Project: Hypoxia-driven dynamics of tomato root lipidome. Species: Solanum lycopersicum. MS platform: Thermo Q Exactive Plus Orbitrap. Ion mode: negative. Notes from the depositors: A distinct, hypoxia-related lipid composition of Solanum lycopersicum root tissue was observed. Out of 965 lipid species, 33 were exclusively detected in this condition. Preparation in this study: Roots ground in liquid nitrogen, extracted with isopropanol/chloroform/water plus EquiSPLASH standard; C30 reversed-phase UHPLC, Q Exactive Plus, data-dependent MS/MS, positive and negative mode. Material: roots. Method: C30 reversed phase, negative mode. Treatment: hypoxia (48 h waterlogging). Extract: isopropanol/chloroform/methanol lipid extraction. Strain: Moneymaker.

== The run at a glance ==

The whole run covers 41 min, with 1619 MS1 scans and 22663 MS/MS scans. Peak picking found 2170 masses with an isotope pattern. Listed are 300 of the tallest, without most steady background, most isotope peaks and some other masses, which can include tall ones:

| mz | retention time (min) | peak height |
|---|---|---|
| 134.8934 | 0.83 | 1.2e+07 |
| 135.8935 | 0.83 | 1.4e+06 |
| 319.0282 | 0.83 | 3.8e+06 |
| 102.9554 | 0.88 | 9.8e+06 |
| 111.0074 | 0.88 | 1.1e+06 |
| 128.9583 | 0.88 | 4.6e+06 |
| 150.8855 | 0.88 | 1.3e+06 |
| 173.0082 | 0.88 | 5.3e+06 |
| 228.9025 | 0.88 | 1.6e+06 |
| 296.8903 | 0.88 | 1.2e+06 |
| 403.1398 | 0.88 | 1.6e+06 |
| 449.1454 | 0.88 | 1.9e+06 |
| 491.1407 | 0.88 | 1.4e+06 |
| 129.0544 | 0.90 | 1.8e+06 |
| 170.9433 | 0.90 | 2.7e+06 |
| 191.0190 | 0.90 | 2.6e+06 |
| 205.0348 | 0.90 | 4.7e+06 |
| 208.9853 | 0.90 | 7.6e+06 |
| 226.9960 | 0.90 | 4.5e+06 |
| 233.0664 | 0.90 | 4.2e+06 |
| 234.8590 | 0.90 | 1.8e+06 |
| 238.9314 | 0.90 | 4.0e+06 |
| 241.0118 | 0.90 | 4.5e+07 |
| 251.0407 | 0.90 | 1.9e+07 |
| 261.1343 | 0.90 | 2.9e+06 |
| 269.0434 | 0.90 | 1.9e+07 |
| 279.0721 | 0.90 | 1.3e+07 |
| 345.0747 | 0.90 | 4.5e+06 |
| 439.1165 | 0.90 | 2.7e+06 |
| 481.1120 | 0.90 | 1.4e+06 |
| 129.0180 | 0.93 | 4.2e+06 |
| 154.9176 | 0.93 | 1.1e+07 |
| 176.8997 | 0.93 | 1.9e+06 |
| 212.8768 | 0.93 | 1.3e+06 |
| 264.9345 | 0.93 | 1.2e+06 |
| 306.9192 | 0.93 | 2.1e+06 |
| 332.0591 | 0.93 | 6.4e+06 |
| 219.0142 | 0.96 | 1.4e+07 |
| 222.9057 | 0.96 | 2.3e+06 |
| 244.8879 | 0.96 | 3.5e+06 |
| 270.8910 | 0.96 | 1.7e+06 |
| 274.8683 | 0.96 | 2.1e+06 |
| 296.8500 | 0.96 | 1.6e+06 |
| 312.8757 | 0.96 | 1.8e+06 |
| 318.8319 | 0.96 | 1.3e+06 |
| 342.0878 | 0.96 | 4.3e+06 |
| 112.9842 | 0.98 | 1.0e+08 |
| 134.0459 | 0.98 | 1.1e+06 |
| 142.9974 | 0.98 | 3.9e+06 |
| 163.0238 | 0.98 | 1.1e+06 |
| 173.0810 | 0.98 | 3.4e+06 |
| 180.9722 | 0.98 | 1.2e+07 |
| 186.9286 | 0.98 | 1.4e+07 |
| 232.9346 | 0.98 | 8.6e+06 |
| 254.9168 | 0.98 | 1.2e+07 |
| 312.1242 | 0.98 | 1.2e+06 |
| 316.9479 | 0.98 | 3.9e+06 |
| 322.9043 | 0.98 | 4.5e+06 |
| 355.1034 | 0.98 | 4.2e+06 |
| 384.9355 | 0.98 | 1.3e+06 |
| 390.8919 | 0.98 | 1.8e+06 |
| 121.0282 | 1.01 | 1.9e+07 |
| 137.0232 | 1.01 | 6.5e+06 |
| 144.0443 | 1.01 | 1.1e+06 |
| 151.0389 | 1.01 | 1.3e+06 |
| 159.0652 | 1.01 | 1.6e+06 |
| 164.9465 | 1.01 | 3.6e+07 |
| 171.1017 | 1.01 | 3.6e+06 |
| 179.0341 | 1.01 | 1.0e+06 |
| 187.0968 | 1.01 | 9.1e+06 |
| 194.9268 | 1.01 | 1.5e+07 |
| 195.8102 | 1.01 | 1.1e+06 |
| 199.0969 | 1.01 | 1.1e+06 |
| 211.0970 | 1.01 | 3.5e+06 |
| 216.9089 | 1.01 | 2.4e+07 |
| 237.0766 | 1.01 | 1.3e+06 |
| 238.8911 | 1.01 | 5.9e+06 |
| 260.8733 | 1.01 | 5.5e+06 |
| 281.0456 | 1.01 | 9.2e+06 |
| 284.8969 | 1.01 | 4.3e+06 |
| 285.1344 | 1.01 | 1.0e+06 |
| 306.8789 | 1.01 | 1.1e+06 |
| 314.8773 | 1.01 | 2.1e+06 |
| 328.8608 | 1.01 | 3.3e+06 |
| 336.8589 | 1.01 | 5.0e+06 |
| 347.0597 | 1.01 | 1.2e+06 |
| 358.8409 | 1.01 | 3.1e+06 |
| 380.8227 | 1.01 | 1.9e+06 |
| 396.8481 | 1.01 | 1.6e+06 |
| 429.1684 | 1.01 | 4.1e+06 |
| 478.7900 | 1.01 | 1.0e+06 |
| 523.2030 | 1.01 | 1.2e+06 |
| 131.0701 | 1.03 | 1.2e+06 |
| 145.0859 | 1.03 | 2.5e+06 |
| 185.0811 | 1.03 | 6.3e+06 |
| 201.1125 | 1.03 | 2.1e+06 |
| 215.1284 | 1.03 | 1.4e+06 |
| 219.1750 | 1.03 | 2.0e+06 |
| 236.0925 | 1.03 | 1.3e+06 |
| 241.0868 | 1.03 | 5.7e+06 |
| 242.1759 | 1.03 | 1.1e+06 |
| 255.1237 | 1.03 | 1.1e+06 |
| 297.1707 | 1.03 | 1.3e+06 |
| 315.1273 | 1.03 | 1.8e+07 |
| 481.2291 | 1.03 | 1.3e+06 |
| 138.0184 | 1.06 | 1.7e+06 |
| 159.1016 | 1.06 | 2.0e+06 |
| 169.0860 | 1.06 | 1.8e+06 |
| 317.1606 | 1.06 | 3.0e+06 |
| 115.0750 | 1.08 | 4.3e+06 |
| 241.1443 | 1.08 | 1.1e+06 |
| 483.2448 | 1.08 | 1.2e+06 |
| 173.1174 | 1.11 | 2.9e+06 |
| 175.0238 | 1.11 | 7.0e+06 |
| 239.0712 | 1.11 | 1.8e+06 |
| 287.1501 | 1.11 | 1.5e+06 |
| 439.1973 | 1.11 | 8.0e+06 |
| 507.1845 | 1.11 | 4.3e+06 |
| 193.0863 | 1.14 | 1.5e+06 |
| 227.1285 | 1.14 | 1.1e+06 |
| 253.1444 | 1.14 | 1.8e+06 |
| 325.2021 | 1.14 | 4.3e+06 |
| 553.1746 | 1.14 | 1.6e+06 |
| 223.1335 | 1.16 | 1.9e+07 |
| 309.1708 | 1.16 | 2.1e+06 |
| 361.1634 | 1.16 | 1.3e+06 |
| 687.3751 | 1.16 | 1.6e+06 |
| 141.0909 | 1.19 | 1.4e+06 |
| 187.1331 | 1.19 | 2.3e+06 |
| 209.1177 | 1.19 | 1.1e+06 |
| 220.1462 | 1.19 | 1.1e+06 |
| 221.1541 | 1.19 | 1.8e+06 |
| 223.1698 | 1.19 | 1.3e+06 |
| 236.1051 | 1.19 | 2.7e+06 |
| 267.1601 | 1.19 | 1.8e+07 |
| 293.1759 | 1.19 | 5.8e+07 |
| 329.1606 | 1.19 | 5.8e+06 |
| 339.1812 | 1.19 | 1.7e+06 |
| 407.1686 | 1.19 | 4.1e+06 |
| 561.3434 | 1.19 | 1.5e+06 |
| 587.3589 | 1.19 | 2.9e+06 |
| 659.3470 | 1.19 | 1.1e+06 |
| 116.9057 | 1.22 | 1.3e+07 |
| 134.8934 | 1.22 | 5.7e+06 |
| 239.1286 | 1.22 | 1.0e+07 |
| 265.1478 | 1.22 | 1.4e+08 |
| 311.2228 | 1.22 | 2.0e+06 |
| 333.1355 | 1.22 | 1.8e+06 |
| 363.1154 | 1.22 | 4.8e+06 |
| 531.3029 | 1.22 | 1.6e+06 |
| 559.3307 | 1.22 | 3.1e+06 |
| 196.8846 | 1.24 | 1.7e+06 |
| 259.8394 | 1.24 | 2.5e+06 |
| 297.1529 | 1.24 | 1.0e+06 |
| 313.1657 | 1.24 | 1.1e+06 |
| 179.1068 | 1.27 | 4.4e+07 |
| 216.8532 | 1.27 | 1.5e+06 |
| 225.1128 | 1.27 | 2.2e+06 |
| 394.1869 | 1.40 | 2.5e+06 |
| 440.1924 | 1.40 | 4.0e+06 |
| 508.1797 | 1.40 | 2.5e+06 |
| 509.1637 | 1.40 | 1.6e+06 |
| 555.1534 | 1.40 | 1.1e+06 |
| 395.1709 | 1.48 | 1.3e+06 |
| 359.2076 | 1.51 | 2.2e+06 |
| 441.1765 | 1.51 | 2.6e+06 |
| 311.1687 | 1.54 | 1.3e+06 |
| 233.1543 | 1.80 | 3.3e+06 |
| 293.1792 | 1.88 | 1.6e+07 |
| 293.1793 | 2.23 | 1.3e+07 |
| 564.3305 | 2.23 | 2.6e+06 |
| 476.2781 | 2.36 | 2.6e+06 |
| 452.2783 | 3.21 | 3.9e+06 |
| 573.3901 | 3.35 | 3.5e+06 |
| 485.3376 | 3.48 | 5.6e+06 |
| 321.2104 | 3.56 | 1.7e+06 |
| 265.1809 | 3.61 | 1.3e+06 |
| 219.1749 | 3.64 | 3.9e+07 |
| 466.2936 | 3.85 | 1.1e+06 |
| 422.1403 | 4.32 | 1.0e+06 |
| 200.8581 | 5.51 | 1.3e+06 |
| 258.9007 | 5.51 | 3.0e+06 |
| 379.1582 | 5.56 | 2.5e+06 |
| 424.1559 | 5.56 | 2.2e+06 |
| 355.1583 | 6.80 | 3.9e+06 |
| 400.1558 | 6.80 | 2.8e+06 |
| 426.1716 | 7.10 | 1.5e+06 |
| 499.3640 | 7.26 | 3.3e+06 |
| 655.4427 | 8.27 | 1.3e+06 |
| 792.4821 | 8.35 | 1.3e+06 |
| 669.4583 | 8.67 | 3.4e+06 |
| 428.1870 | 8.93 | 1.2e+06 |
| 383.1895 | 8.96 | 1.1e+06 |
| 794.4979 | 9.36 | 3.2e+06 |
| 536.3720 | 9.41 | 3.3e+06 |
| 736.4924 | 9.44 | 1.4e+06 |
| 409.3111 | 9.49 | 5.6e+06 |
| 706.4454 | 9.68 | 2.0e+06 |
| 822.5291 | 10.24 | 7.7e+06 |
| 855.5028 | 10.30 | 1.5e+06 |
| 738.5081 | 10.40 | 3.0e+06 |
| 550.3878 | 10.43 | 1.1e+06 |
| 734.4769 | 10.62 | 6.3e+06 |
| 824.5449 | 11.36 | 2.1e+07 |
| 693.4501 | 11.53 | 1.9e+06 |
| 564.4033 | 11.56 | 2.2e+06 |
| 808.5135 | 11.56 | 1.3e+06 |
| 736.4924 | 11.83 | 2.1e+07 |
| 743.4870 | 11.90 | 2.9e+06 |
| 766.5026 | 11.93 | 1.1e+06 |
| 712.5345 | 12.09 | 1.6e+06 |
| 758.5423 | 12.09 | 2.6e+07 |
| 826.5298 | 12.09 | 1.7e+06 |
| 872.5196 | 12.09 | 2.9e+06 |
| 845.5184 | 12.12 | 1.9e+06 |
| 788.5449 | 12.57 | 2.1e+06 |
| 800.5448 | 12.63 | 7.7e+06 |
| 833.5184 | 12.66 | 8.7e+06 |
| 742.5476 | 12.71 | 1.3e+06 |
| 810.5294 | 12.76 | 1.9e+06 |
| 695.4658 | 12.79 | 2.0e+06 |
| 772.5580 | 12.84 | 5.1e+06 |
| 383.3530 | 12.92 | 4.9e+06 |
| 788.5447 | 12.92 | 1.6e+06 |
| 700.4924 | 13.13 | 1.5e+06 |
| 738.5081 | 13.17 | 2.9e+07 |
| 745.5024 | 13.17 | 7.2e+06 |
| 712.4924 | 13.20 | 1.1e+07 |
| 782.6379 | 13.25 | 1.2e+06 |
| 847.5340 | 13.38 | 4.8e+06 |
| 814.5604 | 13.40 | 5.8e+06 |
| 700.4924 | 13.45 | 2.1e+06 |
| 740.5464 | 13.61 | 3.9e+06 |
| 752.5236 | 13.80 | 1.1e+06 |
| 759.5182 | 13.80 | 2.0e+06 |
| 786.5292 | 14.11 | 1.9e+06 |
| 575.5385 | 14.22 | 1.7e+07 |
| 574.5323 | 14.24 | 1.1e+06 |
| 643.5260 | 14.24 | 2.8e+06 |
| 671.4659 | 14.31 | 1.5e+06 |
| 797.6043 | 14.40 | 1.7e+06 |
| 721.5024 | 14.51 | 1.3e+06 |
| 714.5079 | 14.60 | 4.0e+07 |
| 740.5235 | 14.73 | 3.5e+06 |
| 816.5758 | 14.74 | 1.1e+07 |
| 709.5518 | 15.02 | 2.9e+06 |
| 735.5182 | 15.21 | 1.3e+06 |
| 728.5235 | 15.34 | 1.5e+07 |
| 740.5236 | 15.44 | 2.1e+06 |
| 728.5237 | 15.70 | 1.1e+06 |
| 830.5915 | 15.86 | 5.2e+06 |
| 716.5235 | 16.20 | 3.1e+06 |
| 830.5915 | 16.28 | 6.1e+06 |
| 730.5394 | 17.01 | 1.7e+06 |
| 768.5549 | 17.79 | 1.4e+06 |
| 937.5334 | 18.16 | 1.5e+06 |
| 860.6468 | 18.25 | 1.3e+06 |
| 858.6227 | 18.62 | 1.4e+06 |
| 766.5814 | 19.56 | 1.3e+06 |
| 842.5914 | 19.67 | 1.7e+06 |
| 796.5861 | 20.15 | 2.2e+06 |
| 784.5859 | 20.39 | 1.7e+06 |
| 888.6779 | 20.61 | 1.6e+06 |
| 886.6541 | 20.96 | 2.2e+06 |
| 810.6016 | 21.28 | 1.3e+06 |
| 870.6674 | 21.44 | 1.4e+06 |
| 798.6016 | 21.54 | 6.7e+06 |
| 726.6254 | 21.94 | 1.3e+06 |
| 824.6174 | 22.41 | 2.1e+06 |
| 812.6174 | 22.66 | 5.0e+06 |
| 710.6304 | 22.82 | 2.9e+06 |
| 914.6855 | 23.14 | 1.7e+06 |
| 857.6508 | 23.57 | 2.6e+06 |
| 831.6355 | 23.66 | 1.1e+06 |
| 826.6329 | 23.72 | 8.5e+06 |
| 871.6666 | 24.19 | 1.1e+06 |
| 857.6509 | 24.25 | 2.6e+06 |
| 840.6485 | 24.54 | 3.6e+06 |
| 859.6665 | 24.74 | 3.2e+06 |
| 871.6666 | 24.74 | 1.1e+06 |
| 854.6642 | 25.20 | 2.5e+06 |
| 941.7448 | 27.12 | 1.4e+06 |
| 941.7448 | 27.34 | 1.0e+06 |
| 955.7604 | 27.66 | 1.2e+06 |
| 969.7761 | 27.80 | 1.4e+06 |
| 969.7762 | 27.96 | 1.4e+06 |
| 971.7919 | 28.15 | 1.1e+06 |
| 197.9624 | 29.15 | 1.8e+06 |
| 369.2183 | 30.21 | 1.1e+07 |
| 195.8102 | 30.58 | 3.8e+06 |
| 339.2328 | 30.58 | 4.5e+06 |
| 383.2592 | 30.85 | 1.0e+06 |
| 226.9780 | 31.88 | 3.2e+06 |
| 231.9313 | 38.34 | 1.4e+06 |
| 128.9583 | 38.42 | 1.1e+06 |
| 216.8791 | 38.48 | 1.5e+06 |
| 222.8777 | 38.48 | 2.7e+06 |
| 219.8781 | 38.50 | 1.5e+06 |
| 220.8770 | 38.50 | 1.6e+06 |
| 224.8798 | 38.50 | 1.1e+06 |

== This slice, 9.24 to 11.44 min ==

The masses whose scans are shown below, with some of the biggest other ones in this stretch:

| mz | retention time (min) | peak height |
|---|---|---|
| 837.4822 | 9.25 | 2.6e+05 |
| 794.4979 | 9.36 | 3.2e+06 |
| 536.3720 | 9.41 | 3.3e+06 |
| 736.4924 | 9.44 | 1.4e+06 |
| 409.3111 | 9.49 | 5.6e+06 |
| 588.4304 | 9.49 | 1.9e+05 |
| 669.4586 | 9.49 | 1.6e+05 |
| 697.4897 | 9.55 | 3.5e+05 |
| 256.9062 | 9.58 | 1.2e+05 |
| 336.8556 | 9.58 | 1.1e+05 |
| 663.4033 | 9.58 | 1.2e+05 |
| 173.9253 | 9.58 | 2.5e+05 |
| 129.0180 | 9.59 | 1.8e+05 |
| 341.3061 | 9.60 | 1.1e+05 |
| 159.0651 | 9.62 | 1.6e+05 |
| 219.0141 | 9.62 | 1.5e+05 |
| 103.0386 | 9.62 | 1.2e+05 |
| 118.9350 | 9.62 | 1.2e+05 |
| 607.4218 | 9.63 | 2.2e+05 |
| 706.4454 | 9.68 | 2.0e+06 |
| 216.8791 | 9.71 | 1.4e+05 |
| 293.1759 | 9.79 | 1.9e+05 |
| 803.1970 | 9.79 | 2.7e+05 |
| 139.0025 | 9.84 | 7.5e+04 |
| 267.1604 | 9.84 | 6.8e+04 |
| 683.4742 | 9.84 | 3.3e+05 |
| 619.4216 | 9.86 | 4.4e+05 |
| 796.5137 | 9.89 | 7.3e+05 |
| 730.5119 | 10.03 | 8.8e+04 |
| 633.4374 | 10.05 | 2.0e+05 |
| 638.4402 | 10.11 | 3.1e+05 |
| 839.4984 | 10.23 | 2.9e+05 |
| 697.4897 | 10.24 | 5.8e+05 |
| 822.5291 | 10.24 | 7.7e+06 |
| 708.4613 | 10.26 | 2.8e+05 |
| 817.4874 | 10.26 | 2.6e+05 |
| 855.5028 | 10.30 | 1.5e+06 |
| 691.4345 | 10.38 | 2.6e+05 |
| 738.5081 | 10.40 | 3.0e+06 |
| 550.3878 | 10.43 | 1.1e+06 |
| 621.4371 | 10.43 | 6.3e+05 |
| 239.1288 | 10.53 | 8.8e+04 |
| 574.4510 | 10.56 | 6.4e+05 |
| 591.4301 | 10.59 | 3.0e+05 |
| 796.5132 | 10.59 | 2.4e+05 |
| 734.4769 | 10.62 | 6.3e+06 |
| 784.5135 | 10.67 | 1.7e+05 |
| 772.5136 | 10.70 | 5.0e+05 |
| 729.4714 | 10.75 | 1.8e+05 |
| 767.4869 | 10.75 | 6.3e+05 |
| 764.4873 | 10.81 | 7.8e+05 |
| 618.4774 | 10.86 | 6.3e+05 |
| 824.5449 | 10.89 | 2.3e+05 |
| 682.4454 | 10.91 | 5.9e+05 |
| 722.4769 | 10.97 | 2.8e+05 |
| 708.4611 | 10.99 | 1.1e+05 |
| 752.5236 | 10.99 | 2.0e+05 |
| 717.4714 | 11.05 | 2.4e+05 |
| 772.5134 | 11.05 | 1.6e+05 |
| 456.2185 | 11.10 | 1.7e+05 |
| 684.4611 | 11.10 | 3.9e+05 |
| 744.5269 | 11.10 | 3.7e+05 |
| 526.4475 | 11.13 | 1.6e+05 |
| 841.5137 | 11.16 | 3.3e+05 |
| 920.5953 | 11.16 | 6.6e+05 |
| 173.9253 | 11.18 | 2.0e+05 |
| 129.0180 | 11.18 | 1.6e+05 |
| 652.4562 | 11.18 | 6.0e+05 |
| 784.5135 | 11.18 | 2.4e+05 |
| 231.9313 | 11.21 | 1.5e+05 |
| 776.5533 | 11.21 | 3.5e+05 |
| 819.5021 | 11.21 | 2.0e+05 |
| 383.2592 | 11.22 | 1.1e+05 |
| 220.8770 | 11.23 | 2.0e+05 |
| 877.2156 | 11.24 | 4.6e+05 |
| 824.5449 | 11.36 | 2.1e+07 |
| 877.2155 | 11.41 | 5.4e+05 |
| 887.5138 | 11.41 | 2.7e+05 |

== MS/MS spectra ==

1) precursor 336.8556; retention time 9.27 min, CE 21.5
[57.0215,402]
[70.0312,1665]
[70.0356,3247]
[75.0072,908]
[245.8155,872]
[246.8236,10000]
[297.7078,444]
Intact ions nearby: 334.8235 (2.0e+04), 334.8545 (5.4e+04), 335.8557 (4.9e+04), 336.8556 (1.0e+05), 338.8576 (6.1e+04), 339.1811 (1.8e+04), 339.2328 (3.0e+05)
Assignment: Reads as inorganic or metal-containing ion. This scan alone may not settle the call.

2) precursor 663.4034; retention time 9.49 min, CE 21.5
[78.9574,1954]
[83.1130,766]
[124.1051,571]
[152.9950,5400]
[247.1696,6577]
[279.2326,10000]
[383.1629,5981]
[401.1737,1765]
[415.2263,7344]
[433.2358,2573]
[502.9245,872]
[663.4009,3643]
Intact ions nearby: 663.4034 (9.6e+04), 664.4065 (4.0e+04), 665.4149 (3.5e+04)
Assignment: phosphatidic acid; PA 16:4_18:2; C37H61O8P; [M-H]-.
Assigned peaks:
152.9950 C3H6O5P-
247.1696 C16H23O2-
279.2326 C18H31O2-
383.1629 C19H28O6P-
401.1737 C19H30O7P-
415.2263 C21H36O6P-
433.2358 C21H38O7P-
663.4009 precursor

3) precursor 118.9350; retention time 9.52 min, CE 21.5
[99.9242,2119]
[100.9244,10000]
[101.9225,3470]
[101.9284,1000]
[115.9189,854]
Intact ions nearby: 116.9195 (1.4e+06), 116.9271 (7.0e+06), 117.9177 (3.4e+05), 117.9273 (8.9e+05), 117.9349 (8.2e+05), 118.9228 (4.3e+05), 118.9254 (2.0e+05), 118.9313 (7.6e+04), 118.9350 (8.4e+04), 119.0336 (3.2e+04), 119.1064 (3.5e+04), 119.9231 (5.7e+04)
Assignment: Reads as inorganic or metal-containing ion. This scan alone may not settle the call. The spectrum may be mixed.

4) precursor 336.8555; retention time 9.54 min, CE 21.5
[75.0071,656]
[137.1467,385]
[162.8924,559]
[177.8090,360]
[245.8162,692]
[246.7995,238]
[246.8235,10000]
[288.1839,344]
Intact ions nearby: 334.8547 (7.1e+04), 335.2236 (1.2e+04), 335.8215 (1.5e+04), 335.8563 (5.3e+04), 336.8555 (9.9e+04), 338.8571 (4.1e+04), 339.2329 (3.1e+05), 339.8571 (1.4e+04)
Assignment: Reads as inorganic or metal-containing ion.

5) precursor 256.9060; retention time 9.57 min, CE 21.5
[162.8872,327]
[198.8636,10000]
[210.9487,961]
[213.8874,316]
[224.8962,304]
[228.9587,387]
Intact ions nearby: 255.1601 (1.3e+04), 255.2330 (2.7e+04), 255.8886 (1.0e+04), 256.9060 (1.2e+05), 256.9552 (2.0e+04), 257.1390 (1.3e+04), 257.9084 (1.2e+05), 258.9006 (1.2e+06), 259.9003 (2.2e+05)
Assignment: Reads as inorganic or metal-containing ion. This scan alone may not settle the call.

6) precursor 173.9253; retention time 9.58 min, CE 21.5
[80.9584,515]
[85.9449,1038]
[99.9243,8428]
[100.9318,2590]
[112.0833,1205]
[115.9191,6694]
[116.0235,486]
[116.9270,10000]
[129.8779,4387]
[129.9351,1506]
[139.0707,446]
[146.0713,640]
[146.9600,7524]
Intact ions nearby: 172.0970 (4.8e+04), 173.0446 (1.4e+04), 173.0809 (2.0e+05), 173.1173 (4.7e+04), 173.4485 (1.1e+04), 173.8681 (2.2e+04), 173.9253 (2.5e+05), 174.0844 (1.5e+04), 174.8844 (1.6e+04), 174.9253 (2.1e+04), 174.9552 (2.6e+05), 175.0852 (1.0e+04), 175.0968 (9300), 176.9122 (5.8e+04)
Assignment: Reads as inorganic or metal-containing ion.

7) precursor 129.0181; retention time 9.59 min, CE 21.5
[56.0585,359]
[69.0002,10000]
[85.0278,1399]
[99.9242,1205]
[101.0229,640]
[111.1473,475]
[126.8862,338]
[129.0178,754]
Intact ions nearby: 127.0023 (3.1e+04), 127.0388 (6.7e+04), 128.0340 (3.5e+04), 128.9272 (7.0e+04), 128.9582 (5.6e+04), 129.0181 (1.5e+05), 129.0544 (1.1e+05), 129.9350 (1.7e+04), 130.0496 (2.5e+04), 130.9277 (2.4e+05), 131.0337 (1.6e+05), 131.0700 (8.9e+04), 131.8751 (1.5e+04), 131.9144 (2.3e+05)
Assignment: Reads as inorganic or metal-containing ion. This scan alone may not settle the call. The spectrum may be mixed.

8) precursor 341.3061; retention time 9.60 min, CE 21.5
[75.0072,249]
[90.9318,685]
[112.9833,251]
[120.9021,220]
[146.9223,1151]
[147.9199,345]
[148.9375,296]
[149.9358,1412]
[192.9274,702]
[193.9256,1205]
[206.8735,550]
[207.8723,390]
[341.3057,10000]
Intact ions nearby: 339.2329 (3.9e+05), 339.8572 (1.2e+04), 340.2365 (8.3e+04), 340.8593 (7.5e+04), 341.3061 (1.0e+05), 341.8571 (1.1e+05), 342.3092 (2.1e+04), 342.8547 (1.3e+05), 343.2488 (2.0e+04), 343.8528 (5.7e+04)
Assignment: Ion formula probably C21H41O3-. The spectrum may be mixed.

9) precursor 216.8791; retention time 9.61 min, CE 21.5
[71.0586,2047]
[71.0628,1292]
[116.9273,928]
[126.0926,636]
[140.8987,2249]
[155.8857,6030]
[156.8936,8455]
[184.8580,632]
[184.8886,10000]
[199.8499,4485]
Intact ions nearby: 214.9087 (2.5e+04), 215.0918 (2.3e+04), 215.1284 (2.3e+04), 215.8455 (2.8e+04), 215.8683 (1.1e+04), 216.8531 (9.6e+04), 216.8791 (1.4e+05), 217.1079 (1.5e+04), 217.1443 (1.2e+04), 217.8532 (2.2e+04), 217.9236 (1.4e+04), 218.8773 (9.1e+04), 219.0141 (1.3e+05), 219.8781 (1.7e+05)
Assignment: Reads as inorganic or metal-containing ion.

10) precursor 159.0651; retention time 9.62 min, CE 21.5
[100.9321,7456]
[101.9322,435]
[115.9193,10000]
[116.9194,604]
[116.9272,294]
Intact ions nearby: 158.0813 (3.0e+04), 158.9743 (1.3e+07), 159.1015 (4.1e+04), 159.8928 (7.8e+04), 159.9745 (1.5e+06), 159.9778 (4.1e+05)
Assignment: Reads as inorganic or metal-containing ion. The spectrum may be mixed.

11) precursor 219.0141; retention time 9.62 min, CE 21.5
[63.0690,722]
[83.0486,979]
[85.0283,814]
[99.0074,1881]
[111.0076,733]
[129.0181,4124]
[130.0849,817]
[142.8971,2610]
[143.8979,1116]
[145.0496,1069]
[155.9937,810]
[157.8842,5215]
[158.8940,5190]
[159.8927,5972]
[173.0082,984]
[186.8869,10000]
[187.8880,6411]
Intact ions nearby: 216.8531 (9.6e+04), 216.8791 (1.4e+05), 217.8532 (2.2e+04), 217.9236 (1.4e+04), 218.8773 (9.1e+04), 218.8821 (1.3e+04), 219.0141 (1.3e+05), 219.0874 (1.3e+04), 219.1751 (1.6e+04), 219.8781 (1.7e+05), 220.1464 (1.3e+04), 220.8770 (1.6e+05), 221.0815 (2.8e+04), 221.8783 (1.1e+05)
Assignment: Reads as inorganic or metal-containing ion. The spectrum may be mixed.

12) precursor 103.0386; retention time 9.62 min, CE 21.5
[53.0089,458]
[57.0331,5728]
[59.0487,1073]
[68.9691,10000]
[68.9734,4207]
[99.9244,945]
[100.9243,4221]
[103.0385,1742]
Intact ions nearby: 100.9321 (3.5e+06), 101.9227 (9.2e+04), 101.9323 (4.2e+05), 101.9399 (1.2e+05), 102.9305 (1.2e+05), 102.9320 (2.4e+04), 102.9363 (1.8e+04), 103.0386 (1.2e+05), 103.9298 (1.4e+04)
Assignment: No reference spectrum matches. No formula scored well. Precursor loses CH2O2 to 57.0331. The spectrum may be mixed.

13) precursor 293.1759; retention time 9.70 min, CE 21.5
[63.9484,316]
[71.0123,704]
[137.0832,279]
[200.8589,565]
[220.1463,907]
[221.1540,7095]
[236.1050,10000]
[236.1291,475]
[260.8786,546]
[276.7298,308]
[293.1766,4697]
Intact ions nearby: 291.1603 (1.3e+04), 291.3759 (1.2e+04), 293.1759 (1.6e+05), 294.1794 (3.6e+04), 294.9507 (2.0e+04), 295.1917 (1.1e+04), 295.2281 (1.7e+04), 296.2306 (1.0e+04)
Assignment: Likely formula C17H26O4 ([M-H]-, ion C17H25O4-).
Assigned peaks:
221.1540 C14H21O2- loss of C3H4O2
236.1050 C13H16O4-•
293.1766 precursor
Chance of each structure for C17H26O4 [M-H]-:
CC(C)(C)C1=CC(O)(CCC(=O)O)C=C(C(C)(C)C)C1=O, p=0.37
CCOC(=O)C1=CC(O)(C(C)(C)C)C(=O)C(C(C)(C)C)=C1, p=0.04
(3,5-ditert-butyl-4-hydroxyphenyl) 3-hydroxypropanoate, CC(C)(C)c1cc(OC(=O)CCO)cc(C(C)(C)C)c1O, p=0.04
none of these, p=0.55

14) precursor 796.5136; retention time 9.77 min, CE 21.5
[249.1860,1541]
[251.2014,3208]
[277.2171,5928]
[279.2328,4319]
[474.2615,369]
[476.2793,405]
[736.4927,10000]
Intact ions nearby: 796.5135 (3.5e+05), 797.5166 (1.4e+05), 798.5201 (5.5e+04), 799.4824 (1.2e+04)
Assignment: Lipid: PC 34:5 (C42H74NO8P, [M+HCOO]-). Sum composition; the individual chains are not resolved.
Assigned peaks:
249.1860 C16H25O2-
251.2014 C16H27O2-
277.2171 C18H29O2-
279.2328 C18H31O2-
736.4927 C41H71NO8P- loss of C2H4O2

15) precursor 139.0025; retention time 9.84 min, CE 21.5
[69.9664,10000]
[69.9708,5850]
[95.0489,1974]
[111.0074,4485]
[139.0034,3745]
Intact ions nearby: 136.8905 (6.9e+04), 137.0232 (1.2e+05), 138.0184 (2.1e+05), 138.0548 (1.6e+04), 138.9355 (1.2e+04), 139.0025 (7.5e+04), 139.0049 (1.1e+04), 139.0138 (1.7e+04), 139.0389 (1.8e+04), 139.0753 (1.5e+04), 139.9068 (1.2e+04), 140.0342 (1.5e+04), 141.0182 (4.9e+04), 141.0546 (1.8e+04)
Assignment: Reads as inorganic or metal-containing ion.

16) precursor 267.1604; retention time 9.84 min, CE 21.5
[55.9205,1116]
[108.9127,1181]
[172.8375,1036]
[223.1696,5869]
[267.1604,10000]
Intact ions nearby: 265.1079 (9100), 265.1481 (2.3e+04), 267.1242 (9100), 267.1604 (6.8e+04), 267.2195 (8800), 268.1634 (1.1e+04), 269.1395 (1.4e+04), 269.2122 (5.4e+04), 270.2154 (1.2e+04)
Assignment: Composition C15H23O4-; not identified further.
Assigned peaks:
223.1696 C14H23O2- loss of CO2
267.1604 precursor

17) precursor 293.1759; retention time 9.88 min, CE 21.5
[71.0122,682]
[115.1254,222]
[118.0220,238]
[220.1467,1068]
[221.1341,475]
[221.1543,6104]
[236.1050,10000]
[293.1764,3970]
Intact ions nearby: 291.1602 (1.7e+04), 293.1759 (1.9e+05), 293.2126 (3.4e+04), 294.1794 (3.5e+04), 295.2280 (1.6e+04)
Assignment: Composition C17H25O4-; not identified further.
Assigned peaks:
220.1467 C14H20O2-•
221.1341 C17H17-
221.1543 C14H21O2- loss of C3H4O2
236.1050 C13H16O4-•
293.1764 precursor

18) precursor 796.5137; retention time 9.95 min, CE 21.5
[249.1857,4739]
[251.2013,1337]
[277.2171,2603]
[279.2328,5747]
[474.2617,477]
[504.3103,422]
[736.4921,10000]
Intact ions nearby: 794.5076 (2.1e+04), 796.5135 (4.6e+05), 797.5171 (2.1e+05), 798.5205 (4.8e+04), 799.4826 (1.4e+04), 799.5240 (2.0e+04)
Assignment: Level 3: PC 16:3_18:2 | C42H74NO8P | [M+HCOO]-.
Assigned peaks:
249.1857 C16H25O2-
251.2013 C16H27O2-
277.2171 C18H29O2-
279.2328 C18H31O2-
474.2617 C23H41NO7P-
504.3103 C25H47NO7P-
736.4921 C41H71NO8P- loss of C2H4O2

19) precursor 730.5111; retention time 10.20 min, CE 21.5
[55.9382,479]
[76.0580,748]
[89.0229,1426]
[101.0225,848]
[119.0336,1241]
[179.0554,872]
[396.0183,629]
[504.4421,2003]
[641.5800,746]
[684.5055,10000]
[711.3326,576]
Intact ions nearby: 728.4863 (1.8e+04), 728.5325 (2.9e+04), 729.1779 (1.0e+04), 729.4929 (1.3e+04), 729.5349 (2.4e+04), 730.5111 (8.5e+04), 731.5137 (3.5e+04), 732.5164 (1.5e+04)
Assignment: Composition C39H72NO11-; not identified further. Class: Sphingolipids.
Assigned peaks:
179.0554 C6H11O6-
504.4421 C32H58NO3-
684.5055 C38H70NO9- loss of CH2O2

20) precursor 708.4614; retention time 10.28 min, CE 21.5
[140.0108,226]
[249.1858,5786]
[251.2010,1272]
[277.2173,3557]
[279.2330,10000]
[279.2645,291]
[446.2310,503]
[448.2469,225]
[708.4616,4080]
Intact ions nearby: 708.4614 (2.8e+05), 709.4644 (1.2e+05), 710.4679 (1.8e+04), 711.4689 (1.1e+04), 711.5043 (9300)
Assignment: phosphatidylethanolamine; PE 16:3_18:2; C39H68NO8P; [M-H]-.
Assigned peaks:
249.1858 C16H25O2-
251.2010 C16H27O2-
277.2173 C18H29O2-
279.2330 C18H31O2-
446.2310 C21H37NO7P-
708.4616 precursor

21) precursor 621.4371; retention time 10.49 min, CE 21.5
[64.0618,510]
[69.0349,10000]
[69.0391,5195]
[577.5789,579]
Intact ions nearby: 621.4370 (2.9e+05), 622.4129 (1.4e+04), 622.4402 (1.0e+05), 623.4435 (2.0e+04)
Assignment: Composition C36H61O8-; not identified further.
Assigned peaks:
69.0349 C4H5O-

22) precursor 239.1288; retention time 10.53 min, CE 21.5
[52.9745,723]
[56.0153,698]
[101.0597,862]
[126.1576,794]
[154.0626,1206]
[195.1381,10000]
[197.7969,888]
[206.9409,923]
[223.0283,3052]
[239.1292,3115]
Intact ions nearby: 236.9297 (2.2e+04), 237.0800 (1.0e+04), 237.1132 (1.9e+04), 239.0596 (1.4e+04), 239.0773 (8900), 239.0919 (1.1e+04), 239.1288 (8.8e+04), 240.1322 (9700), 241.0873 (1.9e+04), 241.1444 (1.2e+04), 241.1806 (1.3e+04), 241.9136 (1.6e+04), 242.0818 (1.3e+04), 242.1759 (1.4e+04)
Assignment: Ion formula probably C13H19O4-. This spectrum alone may not be enough to confirm it.
Assigned peaks:
154.0626 C8H10O3-•
195.1381 C12H19O2- loss of CO2
239.1292 precursor

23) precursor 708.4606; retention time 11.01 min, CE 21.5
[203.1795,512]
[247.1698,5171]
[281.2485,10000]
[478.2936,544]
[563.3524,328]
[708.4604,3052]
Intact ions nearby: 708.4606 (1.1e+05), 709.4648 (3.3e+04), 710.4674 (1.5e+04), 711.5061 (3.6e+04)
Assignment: Lipid PE 34:5 (C39H68NO8P, [M-H]-); chains and positions are not fixed.
Assigned peaks:
203.1795 C15H23-
247.1698 C16H23O2-
281.2485 C18H33O2-
478.2936 C23H45NO7P-
708.4604 precursor

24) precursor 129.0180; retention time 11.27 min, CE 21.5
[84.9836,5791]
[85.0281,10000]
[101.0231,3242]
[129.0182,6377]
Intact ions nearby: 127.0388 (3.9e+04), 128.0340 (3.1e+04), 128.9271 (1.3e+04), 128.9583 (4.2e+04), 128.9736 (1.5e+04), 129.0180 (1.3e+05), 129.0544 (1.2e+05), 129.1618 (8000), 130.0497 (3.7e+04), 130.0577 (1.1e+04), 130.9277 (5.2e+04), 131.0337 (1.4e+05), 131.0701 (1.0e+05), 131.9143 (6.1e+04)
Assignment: Reads as inorganic or metal-containing ion. This scan alone may not settle the call. The spectrum may be mixed.

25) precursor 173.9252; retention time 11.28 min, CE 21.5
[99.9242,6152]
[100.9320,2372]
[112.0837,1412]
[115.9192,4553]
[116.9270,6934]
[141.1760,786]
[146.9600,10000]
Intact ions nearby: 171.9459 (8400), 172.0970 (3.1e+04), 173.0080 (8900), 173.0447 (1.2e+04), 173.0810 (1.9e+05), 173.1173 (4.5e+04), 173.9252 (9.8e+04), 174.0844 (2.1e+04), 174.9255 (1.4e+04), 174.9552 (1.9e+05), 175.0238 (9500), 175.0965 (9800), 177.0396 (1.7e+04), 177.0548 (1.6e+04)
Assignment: Reads as inorganic or metal-containing ion.

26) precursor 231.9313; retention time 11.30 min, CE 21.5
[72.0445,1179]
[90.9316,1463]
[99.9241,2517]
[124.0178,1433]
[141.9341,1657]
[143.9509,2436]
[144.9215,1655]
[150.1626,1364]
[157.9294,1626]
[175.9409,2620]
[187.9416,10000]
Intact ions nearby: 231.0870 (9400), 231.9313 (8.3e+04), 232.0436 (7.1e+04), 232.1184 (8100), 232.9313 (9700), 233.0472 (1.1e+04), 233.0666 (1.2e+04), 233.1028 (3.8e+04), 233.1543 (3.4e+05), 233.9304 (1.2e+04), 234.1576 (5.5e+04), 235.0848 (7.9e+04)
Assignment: Reads as inorganic or metal-containing ion.

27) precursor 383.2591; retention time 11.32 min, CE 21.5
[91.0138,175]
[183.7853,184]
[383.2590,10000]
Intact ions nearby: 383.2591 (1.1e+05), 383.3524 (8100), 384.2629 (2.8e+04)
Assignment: Ion formula probably C25H35O3-. This scan alone may not settle the call.

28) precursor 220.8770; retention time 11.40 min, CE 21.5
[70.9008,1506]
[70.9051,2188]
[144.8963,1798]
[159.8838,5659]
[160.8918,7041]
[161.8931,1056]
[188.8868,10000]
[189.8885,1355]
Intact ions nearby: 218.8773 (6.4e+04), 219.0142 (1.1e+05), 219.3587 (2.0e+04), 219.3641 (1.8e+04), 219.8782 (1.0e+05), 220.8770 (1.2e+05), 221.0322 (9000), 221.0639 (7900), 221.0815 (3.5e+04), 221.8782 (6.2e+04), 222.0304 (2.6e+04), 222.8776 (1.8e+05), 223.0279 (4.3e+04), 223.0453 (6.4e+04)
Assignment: Reads as inorganic or metal-containing ion.

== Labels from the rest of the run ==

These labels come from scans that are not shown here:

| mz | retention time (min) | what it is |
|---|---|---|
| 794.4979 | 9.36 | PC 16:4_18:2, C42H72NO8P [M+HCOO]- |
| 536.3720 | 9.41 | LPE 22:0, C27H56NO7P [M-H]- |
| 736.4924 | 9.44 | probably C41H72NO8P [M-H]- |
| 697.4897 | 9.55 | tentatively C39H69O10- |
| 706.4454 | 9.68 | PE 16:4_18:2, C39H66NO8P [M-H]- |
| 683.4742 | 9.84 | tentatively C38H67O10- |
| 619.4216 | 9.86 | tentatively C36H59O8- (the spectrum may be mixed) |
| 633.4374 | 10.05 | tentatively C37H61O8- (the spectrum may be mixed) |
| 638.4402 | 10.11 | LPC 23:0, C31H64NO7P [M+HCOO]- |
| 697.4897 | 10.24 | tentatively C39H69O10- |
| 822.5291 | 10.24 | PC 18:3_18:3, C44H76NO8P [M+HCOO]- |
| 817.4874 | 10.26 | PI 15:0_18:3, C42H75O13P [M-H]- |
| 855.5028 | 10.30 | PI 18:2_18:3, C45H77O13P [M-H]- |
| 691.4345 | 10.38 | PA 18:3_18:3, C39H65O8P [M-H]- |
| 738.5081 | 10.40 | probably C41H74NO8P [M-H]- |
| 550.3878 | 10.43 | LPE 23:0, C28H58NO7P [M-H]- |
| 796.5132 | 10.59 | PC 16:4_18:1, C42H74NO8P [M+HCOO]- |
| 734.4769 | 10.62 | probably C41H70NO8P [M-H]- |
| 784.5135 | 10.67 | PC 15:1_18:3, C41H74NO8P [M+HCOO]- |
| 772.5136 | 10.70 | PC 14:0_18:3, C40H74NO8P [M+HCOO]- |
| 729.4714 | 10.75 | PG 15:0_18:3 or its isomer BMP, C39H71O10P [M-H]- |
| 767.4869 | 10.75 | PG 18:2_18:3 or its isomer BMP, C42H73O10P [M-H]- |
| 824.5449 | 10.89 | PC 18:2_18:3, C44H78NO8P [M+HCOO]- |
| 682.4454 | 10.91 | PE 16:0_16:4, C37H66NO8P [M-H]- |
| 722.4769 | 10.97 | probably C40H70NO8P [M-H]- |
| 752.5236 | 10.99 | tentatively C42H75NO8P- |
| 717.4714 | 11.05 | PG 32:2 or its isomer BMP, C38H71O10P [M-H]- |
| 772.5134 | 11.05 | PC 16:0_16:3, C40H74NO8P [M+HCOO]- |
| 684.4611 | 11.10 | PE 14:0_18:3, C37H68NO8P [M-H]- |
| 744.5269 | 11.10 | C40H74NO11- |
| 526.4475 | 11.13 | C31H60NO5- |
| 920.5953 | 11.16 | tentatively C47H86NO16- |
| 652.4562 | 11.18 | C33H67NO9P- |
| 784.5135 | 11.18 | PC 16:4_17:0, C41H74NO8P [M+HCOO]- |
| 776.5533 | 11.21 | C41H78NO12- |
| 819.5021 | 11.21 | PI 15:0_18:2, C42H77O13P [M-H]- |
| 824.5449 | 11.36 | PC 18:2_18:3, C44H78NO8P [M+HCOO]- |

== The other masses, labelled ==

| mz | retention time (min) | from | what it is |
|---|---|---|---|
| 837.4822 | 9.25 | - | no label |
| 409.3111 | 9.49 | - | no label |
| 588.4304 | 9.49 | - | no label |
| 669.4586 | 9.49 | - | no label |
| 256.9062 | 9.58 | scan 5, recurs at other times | probably an inorganic or metal-containing ion (perhaps background, or a peak's tail) |
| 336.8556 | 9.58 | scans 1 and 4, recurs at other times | probably an inorganic or metal-containing ion (perhaps background, or a peak's tail) |
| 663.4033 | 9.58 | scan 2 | PA 16:4_18:2, C37H61O8P [M-H]- |
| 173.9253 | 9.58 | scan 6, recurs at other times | probably an inorganic or metal-containing ion (perhaps background, or a peak's tail) |
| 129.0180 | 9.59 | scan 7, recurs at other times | probably an inorganic or metal-containing ion (perhaps background, or a peak's tail) |
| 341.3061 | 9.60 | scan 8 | tentatively C21H41O3- (the spectrum may be mixed) |
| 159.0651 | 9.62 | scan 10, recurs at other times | probably an inorganic or metal-containing ion (perhaps background, or a peak's tail) |
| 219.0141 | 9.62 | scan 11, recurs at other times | probably an inorganic or metal-containing ion (perhaps background, or a peak's tail) |
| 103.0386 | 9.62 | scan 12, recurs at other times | no label (perhaps background, or a peak's tail) |
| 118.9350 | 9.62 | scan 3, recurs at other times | probably an inorganic or metal-containing ion (perhaps background, or a peak's tail) |
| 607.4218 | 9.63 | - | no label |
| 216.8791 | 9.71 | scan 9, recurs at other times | probably an inorganic or metal-containing ion (perhaps background, or a peak's tail) |
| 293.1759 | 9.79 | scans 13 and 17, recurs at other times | probably C17H26O4 [M-H]- (perhaps background, or a peak's tail) |
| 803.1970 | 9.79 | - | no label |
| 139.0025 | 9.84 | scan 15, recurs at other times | probably an inorganic or metal-containing ion (perhaps background, or a peak's tail) |
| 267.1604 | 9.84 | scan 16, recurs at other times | C15H23O4- (perhaps background, or a peak's tail) |
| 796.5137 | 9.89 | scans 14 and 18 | PC 34:5, C42H74NO8P [M+HCOO]- |
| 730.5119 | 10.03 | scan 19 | C39H72NO11- |
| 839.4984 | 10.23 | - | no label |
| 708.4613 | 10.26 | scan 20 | PE 16:3_18:2, C39H68NO8P [M-H]- |
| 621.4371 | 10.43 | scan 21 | C36H61O8- |
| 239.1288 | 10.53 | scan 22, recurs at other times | tentatively C13H19O4- (perhaps background, or a peak's tail) |
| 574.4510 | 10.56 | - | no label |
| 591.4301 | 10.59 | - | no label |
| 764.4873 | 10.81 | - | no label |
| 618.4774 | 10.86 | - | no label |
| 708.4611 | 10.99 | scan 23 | PE 34:5, C39H68NO8P [M-H]- |
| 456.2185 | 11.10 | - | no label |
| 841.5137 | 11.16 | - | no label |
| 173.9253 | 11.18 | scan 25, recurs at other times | probably an inorganic or metal-containing ion (perhaps background, or a peak's tail) |
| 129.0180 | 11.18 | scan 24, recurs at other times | probably an inorganic or metal-containing ion (perhaps background, or a peak's tail) |
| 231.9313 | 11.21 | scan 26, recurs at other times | probably an inorganic or metal-containing ion (perhaps background, or a peak's tail) |
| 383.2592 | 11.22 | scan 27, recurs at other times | tentatively C25H35O3- (perhaps background, or a peak's tail) |
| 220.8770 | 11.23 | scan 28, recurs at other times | probably an inorganic or metal-containing ion (perhaps background, or a peak's tail) |
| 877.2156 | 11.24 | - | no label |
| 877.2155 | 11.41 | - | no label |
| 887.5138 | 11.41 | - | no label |